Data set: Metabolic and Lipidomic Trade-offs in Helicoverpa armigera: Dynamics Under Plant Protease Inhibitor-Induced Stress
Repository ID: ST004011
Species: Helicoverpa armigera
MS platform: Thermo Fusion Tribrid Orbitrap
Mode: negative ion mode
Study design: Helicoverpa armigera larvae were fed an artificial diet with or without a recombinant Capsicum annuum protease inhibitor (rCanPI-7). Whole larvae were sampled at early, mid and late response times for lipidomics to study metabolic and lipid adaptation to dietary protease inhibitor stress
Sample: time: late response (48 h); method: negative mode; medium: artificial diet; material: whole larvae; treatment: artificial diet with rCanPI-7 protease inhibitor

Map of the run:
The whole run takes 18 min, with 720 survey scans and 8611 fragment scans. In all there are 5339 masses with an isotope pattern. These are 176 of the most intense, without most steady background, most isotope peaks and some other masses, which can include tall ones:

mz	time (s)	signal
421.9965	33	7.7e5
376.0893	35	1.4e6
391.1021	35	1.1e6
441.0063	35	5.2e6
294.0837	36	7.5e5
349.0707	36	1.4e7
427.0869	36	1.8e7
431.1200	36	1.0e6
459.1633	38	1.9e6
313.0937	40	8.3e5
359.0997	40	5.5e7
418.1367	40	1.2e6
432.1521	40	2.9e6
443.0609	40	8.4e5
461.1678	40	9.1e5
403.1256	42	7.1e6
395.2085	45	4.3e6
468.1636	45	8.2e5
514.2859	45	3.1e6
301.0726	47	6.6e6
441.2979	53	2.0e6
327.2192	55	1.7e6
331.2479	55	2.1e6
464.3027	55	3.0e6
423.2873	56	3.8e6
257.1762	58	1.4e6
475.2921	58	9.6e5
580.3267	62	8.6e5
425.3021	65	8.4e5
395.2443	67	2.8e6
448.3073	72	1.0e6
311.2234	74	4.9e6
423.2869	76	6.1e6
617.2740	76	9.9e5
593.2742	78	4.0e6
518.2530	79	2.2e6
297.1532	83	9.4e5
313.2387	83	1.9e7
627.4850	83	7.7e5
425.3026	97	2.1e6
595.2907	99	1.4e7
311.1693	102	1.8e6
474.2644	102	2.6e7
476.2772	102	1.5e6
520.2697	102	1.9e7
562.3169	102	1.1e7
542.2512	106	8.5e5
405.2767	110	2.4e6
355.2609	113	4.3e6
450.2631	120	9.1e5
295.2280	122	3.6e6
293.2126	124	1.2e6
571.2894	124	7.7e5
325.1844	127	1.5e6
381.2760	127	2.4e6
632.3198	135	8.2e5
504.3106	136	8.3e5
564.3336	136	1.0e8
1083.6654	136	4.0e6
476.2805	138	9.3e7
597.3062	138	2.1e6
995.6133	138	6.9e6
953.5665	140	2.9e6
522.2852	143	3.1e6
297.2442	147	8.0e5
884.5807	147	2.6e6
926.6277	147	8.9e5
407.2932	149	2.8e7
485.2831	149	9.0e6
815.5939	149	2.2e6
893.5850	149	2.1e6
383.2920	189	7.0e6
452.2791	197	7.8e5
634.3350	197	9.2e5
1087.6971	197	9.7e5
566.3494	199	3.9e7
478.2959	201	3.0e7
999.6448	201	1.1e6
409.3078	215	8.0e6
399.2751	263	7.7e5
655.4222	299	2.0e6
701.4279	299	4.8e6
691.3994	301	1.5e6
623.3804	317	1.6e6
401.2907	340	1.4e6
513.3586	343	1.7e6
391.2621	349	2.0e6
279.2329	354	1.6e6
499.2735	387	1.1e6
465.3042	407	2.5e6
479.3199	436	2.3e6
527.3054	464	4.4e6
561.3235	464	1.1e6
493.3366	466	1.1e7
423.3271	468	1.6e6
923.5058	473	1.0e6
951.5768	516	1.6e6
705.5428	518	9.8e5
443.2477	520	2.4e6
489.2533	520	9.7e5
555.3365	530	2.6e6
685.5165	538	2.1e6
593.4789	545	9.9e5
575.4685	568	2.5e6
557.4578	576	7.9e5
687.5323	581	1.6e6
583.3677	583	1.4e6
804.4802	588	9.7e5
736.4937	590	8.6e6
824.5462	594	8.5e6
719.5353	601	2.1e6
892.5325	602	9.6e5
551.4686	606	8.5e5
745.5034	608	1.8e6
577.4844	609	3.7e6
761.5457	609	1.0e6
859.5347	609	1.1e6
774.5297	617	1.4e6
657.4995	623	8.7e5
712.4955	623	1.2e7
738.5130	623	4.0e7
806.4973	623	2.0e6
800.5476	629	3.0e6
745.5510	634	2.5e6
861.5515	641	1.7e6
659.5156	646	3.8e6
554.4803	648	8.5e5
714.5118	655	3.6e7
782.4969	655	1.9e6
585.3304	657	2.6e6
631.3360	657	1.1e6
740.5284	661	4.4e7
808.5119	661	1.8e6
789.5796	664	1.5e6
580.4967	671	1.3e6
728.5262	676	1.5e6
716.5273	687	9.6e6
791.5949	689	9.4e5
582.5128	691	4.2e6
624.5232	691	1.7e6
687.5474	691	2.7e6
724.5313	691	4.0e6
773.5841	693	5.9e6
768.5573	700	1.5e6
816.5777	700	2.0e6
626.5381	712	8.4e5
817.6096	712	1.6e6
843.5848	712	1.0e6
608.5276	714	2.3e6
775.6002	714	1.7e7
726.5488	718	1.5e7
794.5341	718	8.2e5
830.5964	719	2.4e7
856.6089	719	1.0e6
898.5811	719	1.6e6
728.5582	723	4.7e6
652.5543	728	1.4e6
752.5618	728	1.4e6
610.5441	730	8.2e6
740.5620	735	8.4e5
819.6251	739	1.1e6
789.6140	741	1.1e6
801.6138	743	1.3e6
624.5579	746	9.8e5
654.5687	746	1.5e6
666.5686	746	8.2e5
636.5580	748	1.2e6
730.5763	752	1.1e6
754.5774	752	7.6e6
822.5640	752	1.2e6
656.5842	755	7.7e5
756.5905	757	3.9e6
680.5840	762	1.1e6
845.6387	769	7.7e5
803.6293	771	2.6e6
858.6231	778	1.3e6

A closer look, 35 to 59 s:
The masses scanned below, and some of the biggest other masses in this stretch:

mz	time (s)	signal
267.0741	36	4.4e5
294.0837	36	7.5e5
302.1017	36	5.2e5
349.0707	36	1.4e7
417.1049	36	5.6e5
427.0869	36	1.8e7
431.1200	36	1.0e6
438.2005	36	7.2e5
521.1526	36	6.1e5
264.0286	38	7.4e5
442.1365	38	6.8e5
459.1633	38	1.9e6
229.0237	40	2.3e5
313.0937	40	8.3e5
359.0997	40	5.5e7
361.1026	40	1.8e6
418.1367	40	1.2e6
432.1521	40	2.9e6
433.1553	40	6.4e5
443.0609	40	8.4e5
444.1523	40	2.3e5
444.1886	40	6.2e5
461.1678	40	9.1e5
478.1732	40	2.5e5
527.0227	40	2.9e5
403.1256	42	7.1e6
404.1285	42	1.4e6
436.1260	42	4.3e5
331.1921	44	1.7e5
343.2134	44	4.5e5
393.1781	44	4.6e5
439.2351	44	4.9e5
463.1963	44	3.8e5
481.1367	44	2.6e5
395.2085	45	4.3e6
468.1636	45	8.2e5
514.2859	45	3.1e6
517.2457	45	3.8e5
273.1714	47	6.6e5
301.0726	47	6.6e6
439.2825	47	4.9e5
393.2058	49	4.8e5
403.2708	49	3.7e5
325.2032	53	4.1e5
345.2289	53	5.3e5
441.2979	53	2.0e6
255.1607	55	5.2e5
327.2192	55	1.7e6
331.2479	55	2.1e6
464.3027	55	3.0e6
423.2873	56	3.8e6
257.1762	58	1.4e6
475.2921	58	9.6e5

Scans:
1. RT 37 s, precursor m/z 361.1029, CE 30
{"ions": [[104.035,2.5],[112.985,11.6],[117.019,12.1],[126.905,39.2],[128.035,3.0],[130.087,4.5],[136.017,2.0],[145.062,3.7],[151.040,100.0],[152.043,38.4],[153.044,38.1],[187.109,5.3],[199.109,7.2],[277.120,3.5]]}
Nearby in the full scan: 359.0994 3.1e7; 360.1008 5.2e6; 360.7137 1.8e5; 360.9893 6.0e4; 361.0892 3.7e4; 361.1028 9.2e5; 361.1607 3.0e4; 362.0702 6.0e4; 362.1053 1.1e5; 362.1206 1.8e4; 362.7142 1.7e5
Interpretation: Best ion formula, uncertain: C15H19O10-. The selected precursor is its M+2 isotope peak.

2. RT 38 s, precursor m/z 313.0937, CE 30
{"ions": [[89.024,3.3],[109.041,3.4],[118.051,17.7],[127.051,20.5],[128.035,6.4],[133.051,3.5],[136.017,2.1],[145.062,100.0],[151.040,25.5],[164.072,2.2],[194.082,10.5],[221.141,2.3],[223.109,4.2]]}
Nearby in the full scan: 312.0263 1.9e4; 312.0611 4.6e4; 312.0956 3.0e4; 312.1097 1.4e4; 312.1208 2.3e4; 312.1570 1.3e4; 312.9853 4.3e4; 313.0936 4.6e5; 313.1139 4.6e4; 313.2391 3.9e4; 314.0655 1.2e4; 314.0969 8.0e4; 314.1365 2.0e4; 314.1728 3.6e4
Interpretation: The ion is C14H17O8-. Another ion of the same compound would help confirm this. Some main peaks are unassigned, so the spectrum may be mixed.

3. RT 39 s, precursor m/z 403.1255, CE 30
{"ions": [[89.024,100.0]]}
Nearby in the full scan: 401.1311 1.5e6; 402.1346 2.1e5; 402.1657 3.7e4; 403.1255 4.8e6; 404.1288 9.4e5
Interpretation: Best ion formula, uncertain: C17H23O11-. This scan alone may not settle the call.
Peaks:
  89.024 C3H5O3-

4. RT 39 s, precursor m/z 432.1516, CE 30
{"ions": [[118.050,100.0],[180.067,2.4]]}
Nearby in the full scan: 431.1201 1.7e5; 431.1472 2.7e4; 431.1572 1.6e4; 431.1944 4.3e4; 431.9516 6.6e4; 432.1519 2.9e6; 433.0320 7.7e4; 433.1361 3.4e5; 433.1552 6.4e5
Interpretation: Best ion formula, uncertain: C18H26NO11-.
Peaks:
  118.050 C4H8NO3-

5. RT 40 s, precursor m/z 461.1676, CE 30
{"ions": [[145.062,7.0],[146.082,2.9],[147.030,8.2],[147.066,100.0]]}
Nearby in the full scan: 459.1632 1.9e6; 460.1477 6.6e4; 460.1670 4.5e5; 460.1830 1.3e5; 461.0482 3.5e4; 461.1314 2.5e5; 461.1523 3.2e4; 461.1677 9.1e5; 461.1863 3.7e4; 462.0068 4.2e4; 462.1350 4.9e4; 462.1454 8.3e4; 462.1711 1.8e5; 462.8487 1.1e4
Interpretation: [M+HCOO]- of C19H28O10; a weak lead is CCC(C)(O)C(O)C(=O)OCc1ccc(OC2OC(CO)C(O)C(O)C2O)cc1 or something close to it.
Ranked candidates for C19H28O10 [M+HCOO]-:
  CCC(C)(O)C(O)C(=O)OCc1ccc(OC2OC(CO)C(O)C(O)C2O)cc1, p=19%
  other, p=81%
Peaks:
  147.030 C5H7O5-
  147.066 C6H11O4-

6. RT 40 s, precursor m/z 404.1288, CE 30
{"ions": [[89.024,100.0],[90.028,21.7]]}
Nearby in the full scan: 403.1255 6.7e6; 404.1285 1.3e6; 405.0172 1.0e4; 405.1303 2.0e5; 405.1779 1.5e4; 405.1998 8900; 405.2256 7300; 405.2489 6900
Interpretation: Best ion formula, uncertain: C17H23O11-. The selected precursor is its M+1 isotope peak.

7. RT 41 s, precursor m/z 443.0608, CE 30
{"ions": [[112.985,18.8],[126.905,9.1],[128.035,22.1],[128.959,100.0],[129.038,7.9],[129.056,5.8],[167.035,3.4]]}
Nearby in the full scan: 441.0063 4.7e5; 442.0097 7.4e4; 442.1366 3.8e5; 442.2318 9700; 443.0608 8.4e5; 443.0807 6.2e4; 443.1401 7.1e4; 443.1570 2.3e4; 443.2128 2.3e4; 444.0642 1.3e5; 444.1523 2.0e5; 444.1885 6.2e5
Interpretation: Ranked ion formulas (unconfirmed): C17H19N2O8S2- 0.15.

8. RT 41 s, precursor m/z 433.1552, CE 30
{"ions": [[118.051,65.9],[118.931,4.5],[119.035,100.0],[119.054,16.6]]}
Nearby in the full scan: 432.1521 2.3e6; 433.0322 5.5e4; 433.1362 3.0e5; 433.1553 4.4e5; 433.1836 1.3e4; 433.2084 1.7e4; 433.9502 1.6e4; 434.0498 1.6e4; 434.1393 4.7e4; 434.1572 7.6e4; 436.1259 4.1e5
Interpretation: Ranked ion formulas (unconfirmed): C20H25N4O5S- 0.44.

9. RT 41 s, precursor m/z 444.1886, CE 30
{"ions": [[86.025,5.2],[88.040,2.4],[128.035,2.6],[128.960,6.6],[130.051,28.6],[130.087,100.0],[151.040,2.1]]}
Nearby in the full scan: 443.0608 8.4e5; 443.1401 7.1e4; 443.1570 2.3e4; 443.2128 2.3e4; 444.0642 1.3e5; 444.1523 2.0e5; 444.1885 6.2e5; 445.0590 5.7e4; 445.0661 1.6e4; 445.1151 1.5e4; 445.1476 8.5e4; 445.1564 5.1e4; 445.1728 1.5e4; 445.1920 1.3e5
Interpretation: Ranked ion formulas (unconfirmed): C20H30NO10- 0.70. Top candidate: [M-H]- of C20H31NO10. Under C20H30NO10-: assigned product ions: 130.087 C6H12NO2-, 130.051 C5H8NO3-, 86.025 C3H4NO2-.

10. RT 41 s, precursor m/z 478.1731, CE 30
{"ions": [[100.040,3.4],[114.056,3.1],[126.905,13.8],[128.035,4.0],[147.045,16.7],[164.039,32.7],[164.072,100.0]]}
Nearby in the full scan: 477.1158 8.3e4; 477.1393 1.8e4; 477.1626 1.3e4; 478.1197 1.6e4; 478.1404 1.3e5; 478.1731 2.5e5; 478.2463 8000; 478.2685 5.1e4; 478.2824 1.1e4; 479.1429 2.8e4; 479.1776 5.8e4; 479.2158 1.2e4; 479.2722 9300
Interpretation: Ranked ion formulas (unconfirmed): C20H32NO10S- 0.38; C24H32NO5S2- 0.22.

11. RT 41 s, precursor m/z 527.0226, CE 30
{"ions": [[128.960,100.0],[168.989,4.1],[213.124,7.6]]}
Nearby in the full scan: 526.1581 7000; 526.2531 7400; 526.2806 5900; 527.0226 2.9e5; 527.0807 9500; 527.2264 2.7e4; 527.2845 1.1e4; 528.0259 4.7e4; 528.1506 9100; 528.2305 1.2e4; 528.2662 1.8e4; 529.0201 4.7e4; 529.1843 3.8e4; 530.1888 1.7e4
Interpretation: Likely inorganic or metal-containing ion.

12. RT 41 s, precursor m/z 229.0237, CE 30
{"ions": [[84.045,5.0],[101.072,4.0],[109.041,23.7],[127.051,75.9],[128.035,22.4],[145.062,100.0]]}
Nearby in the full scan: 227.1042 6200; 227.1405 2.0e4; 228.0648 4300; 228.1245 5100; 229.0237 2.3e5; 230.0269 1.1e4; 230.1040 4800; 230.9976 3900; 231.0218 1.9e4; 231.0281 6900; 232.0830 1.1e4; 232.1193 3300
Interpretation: Not annotated.

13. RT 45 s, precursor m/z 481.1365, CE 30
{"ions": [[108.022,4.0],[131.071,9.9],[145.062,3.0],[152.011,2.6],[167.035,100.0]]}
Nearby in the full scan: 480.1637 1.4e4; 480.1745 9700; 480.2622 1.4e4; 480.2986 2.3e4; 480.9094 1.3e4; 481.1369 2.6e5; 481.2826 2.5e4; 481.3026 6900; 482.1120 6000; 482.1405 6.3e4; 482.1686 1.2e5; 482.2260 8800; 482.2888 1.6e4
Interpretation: C22H25O12-; most likely C22H26O12 as [M-H]-. No structure assigned.
Ranked candidates:
  COc1cc(C(=O)OCc2ccc(OC3OC(CO)C(O)C(O)C3O)cc2)ccc1O as [M+HCOO]-, p=8%
  COc1cc(C(=O)OCc2ccc(OC3OC(CO)C(O)C(O)C3O)c(OC)c2O)ccc1O as [M-H]- (in silico), p=5%
  COc1cc(C(=O)OCc2cc(O)c(OC3OC(CO)C(O)C(O)C3O)c(OC)c2)ccc1O as [M-H]- (in silico), p=3%
  other, p=84%
Peaks:
  131.071 C6H11O3-
  167.035 C8H7O4-

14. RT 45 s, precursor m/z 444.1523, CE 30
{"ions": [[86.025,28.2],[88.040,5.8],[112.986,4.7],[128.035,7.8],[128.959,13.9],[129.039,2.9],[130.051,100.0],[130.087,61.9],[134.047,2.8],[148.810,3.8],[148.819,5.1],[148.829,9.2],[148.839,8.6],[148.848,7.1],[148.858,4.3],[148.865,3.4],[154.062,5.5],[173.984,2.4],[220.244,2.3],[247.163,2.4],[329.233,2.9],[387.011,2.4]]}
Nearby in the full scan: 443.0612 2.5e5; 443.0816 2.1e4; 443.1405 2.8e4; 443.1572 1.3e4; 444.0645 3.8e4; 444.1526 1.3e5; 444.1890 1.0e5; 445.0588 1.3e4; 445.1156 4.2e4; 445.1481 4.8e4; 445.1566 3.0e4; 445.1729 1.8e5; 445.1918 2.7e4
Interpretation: Not annotated. The spectrum may be mixed.

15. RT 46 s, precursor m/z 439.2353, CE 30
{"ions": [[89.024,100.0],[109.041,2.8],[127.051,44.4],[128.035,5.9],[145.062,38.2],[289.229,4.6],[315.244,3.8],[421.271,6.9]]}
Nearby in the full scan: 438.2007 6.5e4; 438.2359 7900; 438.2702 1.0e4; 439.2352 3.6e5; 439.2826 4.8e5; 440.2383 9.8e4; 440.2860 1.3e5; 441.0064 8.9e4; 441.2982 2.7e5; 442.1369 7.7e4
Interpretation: Ranked ion formulas (unconfirmed): C24H31N4O4- 0.63. Top candidate: [M-H]- of C24H32N4O4. Under C24H31N4O4-: fragment formulas: 145.062 C5H9N2O3-, 128.035 C5H6NO3-, 127.051 C5H7N2O2-, 89.024 C3H5O3-. The spectrum may be mixed.

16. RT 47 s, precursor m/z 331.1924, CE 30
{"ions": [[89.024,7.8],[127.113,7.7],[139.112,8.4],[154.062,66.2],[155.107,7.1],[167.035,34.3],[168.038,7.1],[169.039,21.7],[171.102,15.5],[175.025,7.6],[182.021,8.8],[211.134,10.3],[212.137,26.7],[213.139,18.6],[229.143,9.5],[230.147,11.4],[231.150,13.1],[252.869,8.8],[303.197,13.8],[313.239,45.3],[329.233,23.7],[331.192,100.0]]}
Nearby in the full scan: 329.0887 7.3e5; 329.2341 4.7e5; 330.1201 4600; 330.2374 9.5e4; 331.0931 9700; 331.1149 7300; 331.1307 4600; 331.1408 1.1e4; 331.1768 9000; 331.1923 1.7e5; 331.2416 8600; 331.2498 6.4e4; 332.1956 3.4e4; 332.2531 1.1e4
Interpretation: Best ion formula, uncertain: C20H27O4-. This spectrum alone may not be enough to confirm it.

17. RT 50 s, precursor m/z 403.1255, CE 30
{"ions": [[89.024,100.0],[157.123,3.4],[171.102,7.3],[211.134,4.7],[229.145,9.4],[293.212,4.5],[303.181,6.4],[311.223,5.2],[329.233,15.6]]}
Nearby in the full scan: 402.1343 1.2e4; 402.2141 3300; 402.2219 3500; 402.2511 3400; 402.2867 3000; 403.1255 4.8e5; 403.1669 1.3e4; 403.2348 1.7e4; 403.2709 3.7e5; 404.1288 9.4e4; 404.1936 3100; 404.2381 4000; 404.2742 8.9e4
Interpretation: The ion is C17H23O11-.
Peaks:
  89.024 C3H5O3-
  171.102 C9H15O3-
  211.134 C12H19O3- (C5H4O8 lost)

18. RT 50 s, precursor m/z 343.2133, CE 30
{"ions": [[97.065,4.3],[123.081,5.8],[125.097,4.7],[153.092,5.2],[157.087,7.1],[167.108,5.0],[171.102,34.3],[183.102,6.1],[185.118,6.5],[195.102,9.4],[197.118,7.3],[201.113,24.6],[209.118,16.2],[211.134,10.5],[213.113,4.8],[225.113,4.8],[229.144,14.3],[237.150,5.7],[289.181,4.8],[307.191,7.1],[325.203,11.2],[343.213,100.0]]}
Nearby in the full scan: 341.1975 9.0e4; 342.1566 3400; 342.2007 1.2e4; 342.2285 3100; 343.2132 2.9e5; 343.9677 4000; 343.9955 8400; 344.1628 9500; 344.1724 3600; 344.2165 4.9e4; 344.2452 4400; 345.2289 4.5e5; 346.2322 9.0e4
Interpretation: The ion is C18H31O6-.
Peaks:
  97.065 C6H9O-
  123.081 C8H11O-
  125.097 C8H13O-
  153.092 C9H13O2- (C9H18O4 lost)
  157.087 C8H13O3- (C10H18O3 lost)
  167.108 C10H15O2- (C8H16O4 lost)
  171.102 C9H15O3- (C9H16O3 lost)
  183.102 C10H15O3- (C8H16O3 lost)
  185.118 C10H17O3- (C8H14O3 lost)
  195.102 C11H15O3- (C7H16O3 lost)
  197.118 C11H17O3- (C7H14O3 lost)
  201.113 C10H17O4- (C8H14O2 lost)
  209.118 C12H17O3- (C6H14O3 lost)
  211.134 C12H19O3- (C6H12O3 lost)
  213.113 C11H17O4- (C7H14O2 lost)
  225.113 C12H17O4- (C6H14O2 lost)
  229.144 C12H21O4- (C6H10O2 lost)
  237.150 C14H21O3- (C4H10O3 lost)
  289.181 C18H25O3- (3 H2O lost)
  307.191 C18H27O4- (2 H2O lost)
  325.203 C18H29O5- (H2O lost)
  343.213 precursor

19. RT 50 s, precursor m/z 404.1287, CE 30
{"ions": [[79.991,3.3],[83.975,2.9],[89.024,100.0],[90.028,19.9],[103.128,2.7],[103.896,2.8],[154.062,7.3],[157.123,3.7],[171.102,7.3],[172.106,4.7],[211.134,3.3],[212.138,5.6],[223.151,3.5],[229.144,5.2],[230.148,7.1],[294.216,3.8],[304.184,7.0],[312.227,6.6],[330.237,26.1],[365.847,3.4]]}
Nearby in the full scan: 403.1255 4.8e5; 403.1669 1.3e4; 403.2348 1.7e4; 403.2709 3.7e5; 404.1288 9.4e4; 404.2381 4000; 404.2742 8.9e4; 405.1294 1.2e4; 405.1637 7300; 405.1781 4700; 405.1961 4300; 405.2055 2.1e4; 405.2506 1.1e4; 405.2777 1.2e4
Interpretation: The ion is C17H23O11-. The selected precursor is its M+1 isotope peak. The spectrum may be mixed.

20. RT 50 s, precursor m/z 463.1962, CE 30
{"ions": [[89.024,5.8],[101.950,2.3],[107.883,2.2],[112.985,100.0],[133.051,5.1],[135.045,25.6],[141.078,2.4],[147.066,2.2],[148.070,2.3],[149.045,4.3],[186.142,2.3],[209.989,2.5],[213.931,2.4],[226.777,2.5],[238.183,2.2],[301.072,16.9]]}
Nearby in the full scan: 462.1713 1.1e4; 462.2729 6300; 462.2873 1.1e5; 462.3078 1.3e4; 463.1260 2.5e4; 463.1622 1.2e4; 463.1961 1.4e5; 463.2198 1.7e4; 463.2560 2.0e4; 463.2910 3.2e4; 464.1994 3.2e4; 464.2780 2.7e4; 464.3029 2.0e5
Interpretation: The ion is C22H32NaO9-. Another ion of the same compound would help confirm this.
Peaks:
  89.024 C3H5O3-
  112.985 C2H2NaO4-
  133.051 C5H9O4-
  135.045 C8H7O2-
  149.045 C5H9O5-

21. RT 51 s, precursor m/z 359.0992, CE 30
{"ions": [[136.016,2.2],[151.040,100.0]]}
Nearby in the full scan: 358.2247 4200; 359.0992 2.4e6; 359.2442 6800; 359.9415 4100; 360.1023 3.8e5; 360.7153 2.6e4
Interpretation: [M+HCOO]- of C14H18O8; a weak lead is COC(=O)c1ccc(OC2OC(CO)C(O)C(O)C2O)cc1 or something close to it. Class: Organooxygen compounds.
Peaks:
  151.040 C8H7O3-

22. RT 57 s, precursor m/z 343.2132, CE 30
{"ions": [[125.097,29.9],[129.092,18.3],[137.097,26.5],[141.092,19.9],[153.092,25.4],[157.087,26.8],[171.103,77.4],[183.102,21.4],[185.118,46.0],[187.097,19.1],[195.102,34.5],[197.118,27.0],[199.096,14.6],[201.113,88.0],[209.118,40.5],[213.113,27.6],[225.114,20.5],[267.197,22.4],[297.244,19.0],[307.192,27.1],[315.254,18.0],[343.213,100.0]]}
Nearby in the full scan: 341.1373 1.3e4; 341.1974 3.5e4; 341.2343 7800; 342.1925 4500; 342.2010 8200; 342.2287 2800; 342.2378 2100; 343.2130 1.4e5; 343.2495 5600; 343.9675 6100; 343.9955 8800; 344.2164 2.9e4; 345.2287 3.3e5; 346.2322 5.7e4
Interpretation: The ion is C18H31O6-. Class: Fatty Acyls.
Peaks:
  125.097 C8H13O-
  129.092 C7H13O2-
  137.097 C9H13O-
  141.092 C8H13O2-
  153.092 C9H13O2- (C9H18O4 lost)
  157.087 C8H13O3- (C10H18O3 lost)
  171.103 C9H15O3- (C9H16O3 lost)
  183.102 C10H15O3- (C8H16O3 lost)
  185.118 C10H17O3- (C8H14O3 lost)
  187.097 C9H15O4- (C9H16O2 lost)
  195.102 C11H15O3- (C7H16O3 lost)
  197.118 C11H17O3- (C7H14O3 lost)
  199.096 C10H15O4- (C8H16O2 lost)
  201.113 C10H17O4- (C8H14O2 lost)
  209.118 C12H17O3- (C6H14O3 lost)
  213.113 C11H17O4- (C7H14O2 lost)
  225.114 C12H17O4- (C6H14O2 lost)
  267.197 C16H27O3- (C2H4O3 lost)
  307.192 C18H27O4- (2 H2O lost)
  343.213 precursor

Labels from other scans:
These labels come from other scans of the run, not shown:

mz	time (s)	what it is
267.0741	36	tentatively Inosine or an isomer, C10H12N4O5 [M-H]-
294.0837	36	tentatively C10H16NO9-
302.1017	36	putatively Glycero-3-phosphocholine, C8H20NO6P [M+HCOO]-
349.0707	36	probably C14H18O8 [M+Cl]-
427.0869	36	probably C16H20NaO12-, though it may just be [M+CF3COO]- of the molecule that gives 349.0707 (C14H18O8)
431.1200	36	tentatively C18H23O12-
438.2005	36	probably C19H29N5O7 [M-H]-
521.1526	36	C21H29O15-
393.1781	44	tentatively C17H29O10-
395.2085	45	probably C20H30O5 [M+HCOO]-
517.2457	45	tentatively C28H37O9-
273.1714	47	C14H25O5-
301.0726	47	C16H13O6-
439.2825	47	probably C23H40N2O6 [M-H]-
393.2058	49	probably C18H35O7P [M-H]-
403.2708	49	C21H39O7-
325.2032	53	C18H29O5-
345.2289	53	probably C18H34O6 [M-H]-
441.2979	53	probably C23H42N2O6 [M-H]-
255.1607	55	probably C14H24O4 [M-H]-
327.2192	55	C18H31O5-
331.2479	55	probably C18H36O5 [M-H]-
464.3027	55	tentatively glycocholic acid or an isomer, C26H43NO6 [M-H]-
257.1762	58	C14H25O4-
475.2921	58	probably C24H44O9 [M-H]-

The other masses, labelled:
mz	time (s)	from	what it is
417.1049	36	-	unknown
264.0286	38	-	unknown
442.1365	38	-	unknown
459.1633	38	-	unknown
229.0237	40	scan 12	unknown
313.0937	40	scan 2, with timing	probably [M-H]- of the molecule that gives 359.0997 (tentatively COC(=O)c1ccc(OC2OC(CO)C(O)C(O)C2O)cc1 or an isomer)
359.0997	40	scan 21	tentatively COC(=O)c1ccc(OC2OC(CO)C(O)C(O)C2O)cc1 or an isomer, C14H18O8 [M+HCOO]-
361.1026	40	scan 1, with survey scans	probably an isotope peak of 359.0997
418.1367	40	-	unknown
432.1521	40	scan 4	tentatively C18H26NO11-
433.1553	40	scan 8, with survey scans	probably an isotope peak of 432.1521
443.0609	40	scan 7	unknown
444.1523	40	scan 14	unknown
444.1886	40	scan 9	unknown
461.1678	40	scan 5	tentatively CCC(C)(O)C(O)C(=O)OCc1ccc(OC2OC(CO)C(O)C(O)C2O)cc1 or an isomer, C19H28O10 [M+HCOO]-
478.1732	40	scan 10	unknown
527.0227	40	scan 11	probably an inorganic or metal-containing ion
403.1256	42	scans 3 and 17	tentatively C17H23O11-
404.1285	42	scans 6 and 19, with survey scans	probably an isotope peak of 403.1256
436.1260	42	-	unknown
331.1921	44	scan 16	tentatively C20H27O4-
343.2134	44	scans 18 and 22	C18H31O6-
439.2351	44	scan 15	unknown
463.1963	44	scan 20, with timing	probably [M+HCOO+HCOONa]- of the molecule that gives 395.2085 (C20H30O5)
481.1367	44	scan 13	probably C22H26O12 [M-H]-
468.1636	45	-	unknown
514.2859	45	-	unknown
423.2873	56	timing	probably [M-H-H2O]- of the molecule that gives 441.2979 (C23H42N2O6)

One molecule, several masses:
- At 40 s, 2 masses probably come from one molecule, tentatively COC(=O)c1ccc(OC2OC(CO)C(O)C(O)C2O)cc1 or an isomer (C14H18O8): 359.0997 [M+HCOO]- and 313.0937 [M-H]-.
- At 45 s, 2 masses probably come from one molecule, C20H30O5: 395.2085 [M+HCOO]- and 463.1963 [M+HCOO+HCOONa]-.
- At 53 s, 2 masses probably come from one molecule, C23H42N2O6: 441.2979 [M-H]- and 423.2873 [M-H-H2O]-.